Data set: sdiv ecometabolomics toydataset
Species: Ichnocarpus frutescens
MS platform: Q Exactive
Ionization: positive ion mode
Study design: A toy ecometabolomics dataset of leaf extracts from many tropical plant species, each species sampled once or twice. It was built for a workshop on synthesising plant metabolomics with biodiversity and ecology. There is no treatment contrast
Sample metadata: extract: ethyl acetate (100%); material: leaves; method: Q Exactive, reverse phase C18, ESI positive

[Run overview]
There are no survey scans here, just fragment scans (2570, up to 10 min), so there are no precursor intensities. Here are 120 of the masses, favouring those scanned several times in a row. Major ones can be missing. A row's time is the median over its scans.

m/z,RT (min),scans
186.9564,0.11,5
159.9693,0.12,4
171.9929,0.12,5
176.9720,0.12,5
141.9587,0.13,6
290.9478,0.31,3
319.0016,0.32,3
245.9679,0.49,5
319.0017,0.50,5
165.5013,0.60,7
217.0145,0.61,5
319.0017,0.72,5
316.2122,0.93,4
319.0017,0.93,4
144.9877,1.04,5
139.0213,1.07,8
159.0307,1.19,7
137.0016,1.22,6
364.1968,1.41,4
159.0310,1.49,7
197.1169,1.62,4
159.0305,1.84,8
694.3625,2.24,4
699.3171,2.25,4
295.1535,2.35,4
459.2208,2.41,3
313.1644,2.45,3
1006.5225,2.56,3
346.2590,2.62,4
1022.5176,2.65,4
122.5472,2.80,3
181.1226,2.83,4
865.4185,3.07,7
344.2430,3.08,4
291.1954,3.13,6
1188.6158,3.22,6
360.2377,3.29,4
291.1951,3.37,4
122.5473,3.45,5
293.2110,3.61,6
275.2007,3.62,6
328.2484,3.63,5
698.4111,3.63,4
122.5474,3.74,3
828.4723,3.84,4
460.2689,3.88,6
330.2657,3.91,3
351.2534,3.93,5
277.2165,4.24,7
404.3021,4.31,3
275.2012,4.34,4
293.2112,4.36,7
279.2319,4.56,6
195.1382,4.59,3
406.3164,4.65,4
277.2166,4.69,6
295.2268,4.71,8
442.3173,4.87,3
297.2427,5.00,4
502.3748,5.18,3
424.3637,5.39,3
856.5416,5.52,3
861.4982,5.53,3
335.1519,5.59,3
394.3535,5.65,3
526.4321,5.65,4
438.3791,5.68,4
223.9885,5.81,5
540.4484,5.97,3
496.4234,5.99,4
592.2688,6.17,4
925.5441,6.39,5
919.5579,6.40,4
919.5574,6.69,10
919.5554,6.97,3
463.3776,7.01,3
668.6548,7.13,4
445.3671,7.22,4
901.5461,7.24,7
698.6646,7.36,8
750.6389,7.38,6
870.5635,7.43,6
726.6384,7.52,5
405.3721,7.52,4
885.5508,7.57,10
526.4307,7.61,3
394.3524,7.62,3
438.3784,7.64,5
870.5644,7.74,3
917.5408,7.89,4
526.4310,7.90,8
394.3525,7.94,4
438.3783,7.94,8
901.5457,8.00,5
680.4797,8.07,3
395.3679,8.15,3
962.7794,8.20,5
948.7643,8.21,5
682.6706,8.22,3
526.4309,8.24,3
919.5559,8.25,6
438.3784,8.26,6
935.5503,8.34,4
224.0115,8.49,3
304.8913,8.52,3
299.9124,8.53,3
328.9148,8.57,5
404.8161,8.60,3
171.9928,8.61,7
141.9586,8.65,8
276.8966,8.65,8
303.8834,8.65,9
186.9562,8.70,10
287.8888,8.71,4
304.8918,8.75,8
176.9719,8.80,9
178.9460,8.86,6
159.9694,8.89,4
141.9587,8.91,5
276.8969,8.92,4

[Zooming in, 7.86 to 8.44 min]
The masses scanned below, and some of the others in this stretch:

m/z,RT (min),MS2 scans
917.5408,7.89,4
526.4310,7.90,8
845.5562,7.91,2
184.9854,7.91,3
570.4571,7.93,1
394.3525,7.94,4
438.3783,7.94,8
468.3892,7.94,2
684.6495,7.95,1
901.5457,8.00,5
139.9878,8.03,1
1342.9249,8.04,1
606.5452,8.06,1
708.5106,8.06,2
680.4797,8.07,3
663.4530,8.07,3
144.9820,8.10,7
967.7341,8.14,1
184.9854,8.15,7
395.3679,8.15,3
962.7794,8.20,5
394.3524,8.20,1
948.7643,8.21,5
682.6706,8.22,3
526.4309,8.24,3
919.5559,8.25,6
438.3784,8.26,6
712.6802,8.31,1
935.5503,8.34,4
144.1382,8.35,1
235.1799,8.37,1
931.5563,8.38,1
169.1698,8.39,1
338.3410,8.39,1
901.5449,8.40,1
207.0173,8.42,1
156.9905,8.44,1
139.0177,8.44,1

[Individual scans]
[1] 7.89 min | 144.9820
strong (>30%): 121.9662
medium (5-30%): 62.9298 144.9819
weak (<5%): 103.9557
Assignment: Likely inorganic or metal-containing ion. Estimated probability 0.80.

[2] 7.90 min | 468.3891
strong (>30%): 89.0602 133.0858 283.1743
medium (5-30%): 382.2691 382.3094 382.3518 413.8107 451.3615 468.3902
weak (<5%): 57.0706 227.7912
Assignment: [M+NH4]+ of C24H50O7; a weak lead is Hexaethylene glycol monododecyl ether, CCCCCCCCCCCCOCCOCCOCCOCCOCCOCCO or something close to it. Estimated probability 0.50.
Possible structures for C24H50O7 [M+NH4]+ (probability): Hexaethylene glycol monododecyl ether, CCCCCCCCCCCCOCCOCCOCCOCCOCCOCCO 0.45 | CCCCCCCCCCC(C)OCCOCCOCCOCCOCCOCCO (in silico) 0.04 | CCCCCCCC(CCCC)OCCOCCOCCOCCOCCOCCO 0.03 | none of these 0.48
Annotated peaks: 57.0706 = C4H9+ | 283.1743 = C12H27O7+ (C12H27N lost) | 451.3615 = C24H51O7+ (NH3 lost) | 468.3902 = C24H54NO7+ precursor

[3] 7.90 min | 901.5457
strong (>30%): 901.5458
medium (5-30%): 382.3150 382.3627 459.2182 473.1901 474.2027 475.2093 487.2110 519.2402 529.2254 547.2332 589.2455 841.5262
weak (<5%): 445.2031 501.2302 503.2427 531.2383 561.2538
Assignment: Ion C55H73N4O7+, likely [M+H]+ of C55H72N4O7; structure open. A better scan would help confirm this. Estimated probability 0.76.
Possible structures for C55H72N4O7 [M+H]+ (probability): C=CC1=C(C)C2=NC1=CC1=NC(=C(CC)C1=CO)C=c1[nH]c3c(c1C)C(=O)C(O)(C(=O)OC)C=3C1=NC(=C2)C(C)C1CCC(=O)OCC=C(C)CCCC(C)CCCC(C)CCCC(C)C 0.12 | C=CC1=C(C)C2=NC1=CC1=NC(=CC3=NC4=C(C5=NC(=C2)C(C)C5CCC(=O)OCC=C(C)CCCC(C)CCCC(C)CCCC(C)C)C(O)(C(=O)OC)OC(=O)C4=C3C)C(CC)=C1C (in silico) 0.03 | none of these 0.85
Annotated peaks: 382.3627 = C28H46+• | 474.2027 = C27H28N3O5+ | 475.2093 = C36H27O+ | 561.2538 = C34H33N4O4+ | 589.2455 = C35H33N4O5+ | 841.5262 = C53H69N4O5+ (C2H4O2 lost) | 901.5458 = C55H73N4O7+ precursor

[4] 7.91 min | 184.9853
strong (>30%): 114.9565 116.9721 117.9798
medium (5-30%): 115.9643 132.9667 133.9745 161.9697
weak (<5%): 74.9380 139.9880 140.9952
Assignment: Likely inorganic or metal-containing ion. Estimated probability 0.80.

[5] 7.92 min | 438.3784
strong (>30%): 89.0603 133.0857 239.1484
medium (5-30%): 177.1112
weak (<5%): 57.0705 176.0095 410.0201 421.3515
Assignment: Ion C23H52NO6+, likely [M+NH4]+ of C23H48O6; structure open. Estimated probability 0.89.
Possible structures for C23H48O6 [M+NH4]+ (probability): 2-[2-[2-[2-(2-tridecoxyethoxy)ethoxy]ethoxy]ethoxy]ethanol, CCCCCCCCCCCCCOCCOCCOCCOCCOCCO 0.13 | CCCCCCCCCCCC(C)OCCOCCOCCOCCOCCO (in silico) 0.08 | CCCCCCCC(CCCCC)OCCOCCOCCOCCOCCO 0.03 | none of these 0.76
Annotated peaks: 239.1484 = C10H23O6+ (C13H29N lost) | 421.3515 = C23H49O6+ (NH3 lost)

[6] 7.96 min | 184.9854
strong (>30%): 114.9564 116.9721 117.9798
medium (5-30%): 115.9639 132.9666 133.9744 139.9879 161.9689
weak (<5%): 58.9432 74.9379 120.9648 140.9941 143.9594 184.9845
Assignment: Likely inorganic or metal-containing ion. Estimated probability 0.80.

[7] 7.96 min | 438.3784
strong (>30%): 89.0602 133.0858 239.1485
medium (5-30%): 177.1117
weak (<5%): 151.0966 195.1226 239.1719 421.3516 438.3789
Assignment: Ion C23H52NO6+, likely [M+NH4]+ of C23H48O6; structure open. Estimated probability 0.88.
Possible structures for C23H48O6 [M+NH4]+ (probability): 2-[2-[2-[2-(2-tridecoxyethoxy)ethoxy]ethoxy]ethoxy]ethanol, CCCCCCCCCCCCCOCCOCCOCCOCCOCCO 0.20 | CCCCCCCCCCCC(C)OCCOCCOCCOCCOCCO (in silico) 0.11 | none of these 0.69
Annotated peaks: 195.1226 = C8H19O5+ | 239.1485 = C10H23O6+ (C13H29N lost) | 421.3516 = C23H49O6+ (NH3 lost) | 438.3789 = C23H52NO6+ precursor

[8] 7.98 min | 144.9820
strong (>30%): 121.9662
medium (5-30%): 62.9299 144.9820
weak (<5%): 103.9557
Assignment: Likely inorganic or metal-containing ion. Estimated probability 0.80.

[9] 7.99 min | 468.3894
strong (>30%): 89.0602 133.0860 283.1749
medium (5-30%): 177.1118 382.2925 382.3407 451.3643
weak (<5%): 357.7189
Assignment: Ion C24H54NO7+, likely [M+NH4]+ of C24H50O7; structure open. Estimated probability 0.87.
Possible structures for C24H50O7 [M+NH4]+ (probability): Hexaethylene glycol monododecyl ether, CCCCCCCCCCCCOCCOCCOCCOCCOCCOCCO 0.15 | CCCCCCCCCCC(C)OCCOCCOCCOCCOCCOCCO (in silico) 0.05 | CCCCCCCC(CCCC)OCCOCCOCCOCCOCCOCCO 0.04 | none of these 0.76
Annotated peaks: 283.1749 = C12H27O7+ (C12H27N lost) | 451.3643 = C24H51O7+ (NH3 lost)

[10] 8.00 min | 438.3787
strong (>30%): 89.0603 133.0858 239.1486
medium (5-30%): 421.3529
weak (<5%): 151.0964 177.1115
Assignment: Ion C23H52NO6+, likely [M+NH4]+ of C23H48O6; structure open. Estimated probability 0.89.
Possible structures for C23H48O6 [M+NH4]+ (probability): 2-[2-[2-[2-(2-tridecoxyethoxy)ethoxy]ethoxy]ethoxy]ethanol, CCCCCCCCCCCCCOCCOCCOCCOCCOCCO 0.13 | CCCCCCCCCCCC(C)OCCOCCOCCOCCOCCO (in silico) 0.08 | CCCCCCCC(CCCCC)OCCOCCOCCOCCOCCO 0.03 | none of these 0.76
Annotated peaks: 239.1486 = C10H23O6+ (C13H29N lost) | 421.3529 = C23H49O6+ (NH3 lost)

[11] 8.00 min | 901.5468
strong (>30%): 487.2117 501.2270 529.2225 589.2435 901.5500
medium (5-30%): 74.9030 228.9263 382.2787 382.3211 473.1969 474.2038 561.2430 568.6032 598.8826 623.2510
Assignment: Ion formula probably C55H73N4O7+. Estimated probability 0.66. Class: Tetrapyrroles and derivatives.
Annotated peaks: 382.2787 = C18H40NO7+ | 382.3211 = C25H40N3+ | 474.2038 = C27H28N3O5+ | 561.2430 = C35H33N2O5+ | 589.2435 = C35H33N4O5+ | 623.2510 = C35H35N4O7+ | 901.5500 = C55H73N4O7+ precursor

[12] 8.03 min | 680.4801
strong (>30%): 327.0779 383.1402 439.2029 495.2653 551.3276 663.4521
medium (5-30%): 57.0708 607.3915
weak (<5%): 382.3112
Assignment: Likely Tris(2,4-di-tert-butylphenyl)phosphate, CC(C)(C)c1ccc(OP(=O)(Oc2ccc(C(C)(C)C)cc2C(C)(C)C)Oc2ccc(C(C)(C)C)cc2C(C)(C)C)c(C(C)(C)C)c1 (C42H63O4P, [M+NH4]+). Estimated probability 0.83.
Possible structures for C42H63O4P [M+NH4]+ (probability): Tris(2,4-di-tert-butylphenyl)phosphate, CC(C)(C)c1ccc(OP(=O)(Oc2ccc(C(C)(C)C)cc2C(C)(C)C)Oc2ccc(C(C)(C)C)cc2C(C)(C)C)c(C(C)(C)C)c1 0.83 | none of these 0.17
Annotated peaks: 57.0708 = C4H9+ (*C(C)(C)C) | 327.0779 = C18H16O4P+ | 383.1402 = C22H24O4P+ | 439.2029 = C26H32O4P+ | 495.2653 = C30H40O4P+ (C12H27N lost) | 551.3276 = C34H48O4P+ (C8H19N lost) | 607.3915 = C38H56O4P+ (C4H11N lost) | 663.4521 = C42H64O4P+ (NH3 lost)

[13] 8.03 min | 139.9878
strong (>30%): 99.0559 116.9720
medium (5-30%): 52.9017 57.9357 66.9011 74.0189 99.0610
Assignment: Likely inorganic or metal-containing ion. A better scan would help confirm this. Estimated probability 0.76.

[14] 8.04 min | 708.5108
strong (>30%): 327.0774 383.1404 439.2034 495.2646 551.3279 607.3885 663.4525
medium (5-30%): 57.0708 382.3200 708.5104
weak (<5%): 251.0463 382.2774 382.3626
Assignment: Losses from the precursor: C2H7N to 663.4525. Low-mass fragments fit 57.0708 C4H9+.

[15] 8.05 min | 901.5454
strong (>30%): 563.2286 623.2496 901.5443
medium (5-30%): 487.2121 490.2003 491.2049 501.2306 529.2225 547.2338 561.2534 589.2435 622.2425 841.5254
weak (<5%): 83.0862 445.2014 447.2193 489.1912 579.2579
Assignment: Ion C55H73N4O7+, likely [M+H]+ of C55H72N4O7; structure open. Estimated probability 0.83.
Possible structures for C55H72N4O7 [M+H]+ (probability): C=CC1=C(C)C2=NC1=CC1=NC(=C(CC)C1=CO)C=c1[nH]c3c(c1C)C(=O)C(O)(C(=O)OC)C=3C1=NC(=C2)C(C)C1CCC(=O)OCC=C(C)CCCC(C)CCCC(C)CCCC(C)C 0.14 | C=CC1=C(C)C2=NC1=CC1=NC(=CC3=NC4=C(C5=NC(=C2)C(C)C5CCC(=O)OCC=C(C)CCCC(C)CCCC(C)CCCC(C)C)C(O)(C(=O)OC)OC(=O)C4=C3C)C(CC)=C1C (in silico) 0.04 | none of these 0.82
Annotated peaks: 547.2338 = C33H31N4O4+ | 561.2534 = C34H33N4O4+ | 563.2286 = C33H31N4O5+ | 589.2435 = C35H33N4O5+ | 622.2425 = C35H34N4O7+• | 623.2496 = C35H35N4O7+ | 841.5254 = C53H69N4O5+ (C2H4O2 lost) | 901.5443 = C55H73N4O7+ precursor

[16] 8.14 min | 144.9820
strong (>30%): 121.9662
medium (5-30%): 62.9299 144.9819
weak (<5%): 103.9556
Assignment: Likely inorganic or metal-containing ion. Estimated probability 0.80.

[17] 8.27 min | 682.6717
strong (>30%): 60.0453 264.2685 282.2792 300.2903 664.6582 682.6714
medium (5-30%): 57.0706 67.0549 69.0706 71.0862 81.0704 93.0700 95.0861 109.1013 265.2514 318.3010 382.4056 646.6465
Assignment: A weak lead: Cer 43:0;O3, C43H87NO4, [M+H]+. Estimated probability 0.65.
Annotated peaks: 57.0706 = C4H9+ | 60.0453 = C2H6NO+ | 67.0549 = C5H7+ | 69.0706 = C5H9+ | 71.0862 = C5H11+ | 81.0704 = C6H9+ | 93.0700 = C7H9+ | 95.0861 = C7H11+ | 109.1013 = C8H13+ | 264.2685 = C18H34N+ | 265.2514 = C18H33O+ | 282.2792 = C18H36NO+ | 300.2903 = C18H38NO2+ | 318.3010 = C18H40NO3+ | 382.4056 = C25H52NO+ | 664.6582 = C43H86NO3+ (H2O lost) | 682.6714 = C43H88NO4+ precursor

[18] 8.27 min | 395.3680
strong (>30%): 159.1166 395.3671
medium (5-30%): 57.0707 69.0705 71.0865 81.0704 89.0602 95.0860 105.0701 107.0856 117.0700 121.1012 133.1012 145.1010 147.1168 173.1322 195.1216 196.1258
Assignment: Ion C29H47+, likely [M+H-2H2O]+ of C29H50O2; structure open. Estimated probability 0.82. Class: Steroids and steroid derivatives.
Annotated peaks: 57.0707 = C4H9+ | 69.0705 = C5H9+ | 71.0865 = C5H11+ | 81.0704 = C6H9+ | 95.0860 = C7H11+ | 105.0701 = C8H9+ | 107.0856 = C8H11+ | 117.0700 = C9H9+ | 121.1012 = C9H13+ | 133.1012 = C10H13+ | 145.1010 = C11H13+ | 147.1168 = C11H15+ | 159.1166 = C12H15+ | 173.1322 = C13H17+ | 395.3671 = C29H47+ precursor

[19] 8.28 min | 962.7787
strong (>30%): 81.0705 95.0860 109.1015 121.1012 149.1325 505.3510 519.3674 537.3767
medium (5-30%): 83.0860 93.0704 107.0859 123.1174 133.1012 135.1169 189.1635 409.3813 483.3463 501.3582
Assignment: Low-mass fragments fit 149.1325 C11H17+, 135.1169 C10H15+, 133.1012 C10H13+, 123.1174 C9H15+, 121.1012 C9H13+, 109.1015 C8H13+, 107.0859 C8H11+, 95.0860 C7H11+, 93.0704 C7H9+, 83.0860 C6H11+, 81.0705 C6H9+.

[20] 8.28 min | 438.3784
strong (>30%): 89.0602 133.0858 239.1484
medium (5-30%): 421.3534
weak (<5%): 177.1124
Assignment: Ion C23H52NO6+, likely [M+NH4]+ of C23H48O6; structure open. Estimated probability 0.88. Class: Organooxygen compounds.
Possible structures for C23H48O6 [M+NH4]+ (probability): 2-[2-[2-[2-(2-tridecoxyethoxy)ethoxy]ethoxy]ethoxy]ethanol, CCCCCCCCCCCCCOCCOCCOCCOCCOCCO 0.13 | CCCCCCCCCCCC(C)OCCOCCOCCOCCOCCO (in silico) 0.08 | CCCCCCCC(CCCCC)OCCOCCOCCOCCOCCO 0.03 | none of these 0.76
Annotated peaks: 239.1484 = C10H23O6+ (C13H29N lost) | 421.3534 = C23H49O6+ (NH3 lost)

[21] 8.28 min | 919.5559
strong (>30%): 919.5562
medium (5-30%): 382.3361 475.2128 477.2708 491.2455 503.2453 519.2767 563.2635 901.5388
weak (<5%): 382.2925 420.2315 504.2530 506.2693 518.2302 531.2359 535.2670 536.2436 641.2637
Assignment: Ion C55H75N4O8+, likely [M+H]+ of C55H74N4O8; structure open. A better scan would help confirm this. Estimated probability 0.72.
Annotated peaks: 382.2925 = C17H40N3O6+ | 382.3361 = C26H42N2+• | 477.2708 = C24H37N4O6+ | 518.2302 = C29H32N3O6+ | 531.2359 = C32H35O7+ | 535.2670 = C32H39O7+ | 641.2637 = C35H37N4O8+ | 919.5562 = C55H75N4O8+ precursor

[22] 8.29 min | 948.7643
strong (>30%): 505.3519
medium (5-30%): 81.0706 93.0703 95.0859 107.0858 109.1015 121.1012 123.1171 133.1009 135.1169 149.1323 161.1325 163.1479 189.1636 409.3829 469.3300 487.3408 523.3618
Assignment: Low-mass fragments fit 163.1479 C12H19+, 161.1325 C12H17+, 149.1323 C11H17+, 135.1169 C10H15+, 133.1009 C10H13+, 123.1171 C9H15+, 121.1012 C9H13+, 109.1015 C8H13+, 107.0858 C8H11+, 95.0859 C7H11+, 93.0703 C7H9+, 81.0706 C6H9+.

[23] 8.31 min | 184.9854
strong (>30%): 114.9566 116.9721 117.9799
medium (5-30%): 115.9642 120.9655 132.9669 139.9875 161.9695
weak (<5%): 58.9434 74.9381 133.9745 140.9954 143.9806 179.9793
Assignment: Likely inorganic or metal-containing ion. Estimated probability 0.80.

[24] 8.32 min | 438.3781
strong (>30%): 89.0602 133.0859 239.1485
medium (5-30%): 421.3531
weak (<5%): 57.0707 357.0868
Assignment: Ion C23H52NO6+, likely [M+NH4]+ of C23H48O6; structure open. Estimated probability 0.88.
Possible structures for C23H48O6 [M+NH4]+ (probability): 2-[2-[2-[2-(2-tridecoxyethoxy)ethoxy]ethoxy]ethoxy]ethanol, CCCCCCCCCCCCCOCCOCCOCCOCCOCCO 0.13 | CCCCCCCCCCCC(C)OCCOCCOCCOCCOCCO (in silico) 0.08 | CCCCCCCC(CCCCC)OCCOCCOCCOCCOCCO 0.03 | none of these 0.76
Annotated peaks: 239.1485 = C10H23O6+ (C13H29N lost) | 421.3531 = C23H49O6+ (NH3 lost)

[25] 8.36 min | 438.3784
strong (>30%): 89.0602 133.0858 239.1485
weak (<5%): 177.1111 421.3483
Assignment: Ion C23H52NO6+, likely [M+NH4]+ of C23H48O6; structure open. Estimated probability 0.88.
Possible structures for C23H48O6 [M+NH4]+ (probability): 2-[2-[2-[2-(2-tridecoxyethoxy)ethoxy]ethoxy]ethoxy]ethanol, CCCCCCCCCCCCCOCCOCCOCCOCCOCCO 0.13 | CCCCCCCCCCCC(C)OCCOCCOCCOCCOCCO (in silico) 0.08 | CCCCCCCC(CCCCC)OCCOCCOCCOCCOCCO 0.03 | none of these 0.76
Annotated peaks: 239.1485 = C10H23O6+ (C13H29N lost)

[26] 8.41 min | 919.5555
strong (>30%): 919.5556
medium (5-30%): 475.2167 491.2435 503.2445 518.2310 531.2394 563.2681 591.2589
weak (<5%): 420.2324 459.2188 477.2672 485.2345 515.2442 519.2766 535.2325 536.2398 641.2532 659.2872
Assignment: Ion formula probably C55H75N4O8+. Estimated probability 0.58.
Annotated peaks: 536.2398 = C29H34N3O7+ | 659.2872 = C41H41NO7+• | 919.5556 = C55H75N4O8+ precursor

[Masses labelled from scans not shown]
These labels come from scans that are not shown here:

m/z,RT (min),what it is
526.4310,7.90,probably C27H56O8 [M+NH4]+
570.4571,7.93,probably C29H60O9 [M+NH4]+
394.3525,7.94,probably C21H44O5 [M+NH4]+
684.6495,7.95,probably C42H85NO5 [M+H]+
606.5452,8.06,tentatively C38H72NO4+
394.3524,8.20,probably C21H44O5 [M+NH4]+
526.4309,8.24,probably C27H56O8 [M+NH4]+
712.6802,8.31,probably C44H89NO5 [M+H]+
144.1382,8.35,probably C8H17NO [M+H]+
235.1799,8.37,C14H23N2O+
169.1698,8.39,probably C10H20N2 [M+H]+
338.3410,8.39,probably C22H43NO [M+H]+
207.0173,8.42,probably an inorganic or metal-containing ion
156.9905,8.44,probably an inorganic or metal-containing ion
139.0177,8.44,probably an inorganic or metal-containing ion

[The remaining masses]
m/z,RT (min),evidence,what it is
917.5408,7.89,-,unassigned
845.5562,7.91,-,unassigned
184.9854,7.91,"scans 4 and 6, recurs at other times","probably an inorganic or metal-containing ion (perhaps background, or a peak's tail)"
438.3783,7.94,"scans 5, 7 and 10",probably C23H48O6 [M+NH4]+
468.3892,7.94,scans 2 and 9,"tentatively Hexaethylene glycol monododecyl ether or an isomer, C24H50O7 [M+NH4]+, usually a lab contaminant"
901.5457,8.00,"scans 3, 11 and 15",probably C55H72N4O7 [M+H]+
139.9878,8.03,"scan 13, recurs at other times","probably an inorganic or metal-containing ion (perhaps background, or a peak's tail)"
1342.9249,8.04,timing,"probably [2M+NH4]+ of the molecule that gives 680.4797 (likely Tris(2,4-di-tert-butylphenyl)phosphate), usually a lab contaminant"
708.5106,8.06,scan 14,unassigned
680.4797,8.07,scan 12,"likely Tris(2,4-di-tert-butylphenyl)phosphate, C42H63O4P [M+NH4]+, usually a lab contaminant"
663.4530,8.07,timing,"probably [M+H]+ of the molecule that gives 680.4797 (likely Tris(2,4-di-tert-butylphenyl)phosphate), usually a lab contaminant"
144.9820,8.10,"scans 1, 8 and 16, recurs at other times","probably an inorganic or metal-containing ion (perhaps background, or a peak's tail)"
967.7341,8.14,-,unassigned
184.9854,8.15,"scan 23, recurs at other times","probably an inorganic or metal-containing ion (perhaps background, or a peak's tail)"
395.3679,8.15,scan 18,probably C29H50O2 [M+H-2H2O]+
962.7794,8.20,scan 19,unassigned
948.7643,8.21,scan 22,unassigned
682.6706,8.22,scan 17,"tentatively Cer 43:0;O3, C43H87NO4 [M+H]+"
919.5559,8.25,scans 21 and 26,probably C55H74N4O8 [M+H]+
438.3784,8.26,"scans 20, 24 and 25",probably C23H48O6 [M+NH4]+
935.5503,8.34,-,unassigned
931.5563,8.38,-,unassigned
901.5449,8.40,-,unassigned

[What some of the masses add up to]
- At 8.07 min, 3 masses probably come from one molecule, likely Tris(2,4-di-tert-butylphenyl)phosphate (C42H63O4P), usually a lab contaminant: 680.4797 [M+NH4]+, 663.4530 [M+H]+ and 1342.9249 [2M+NH4]+.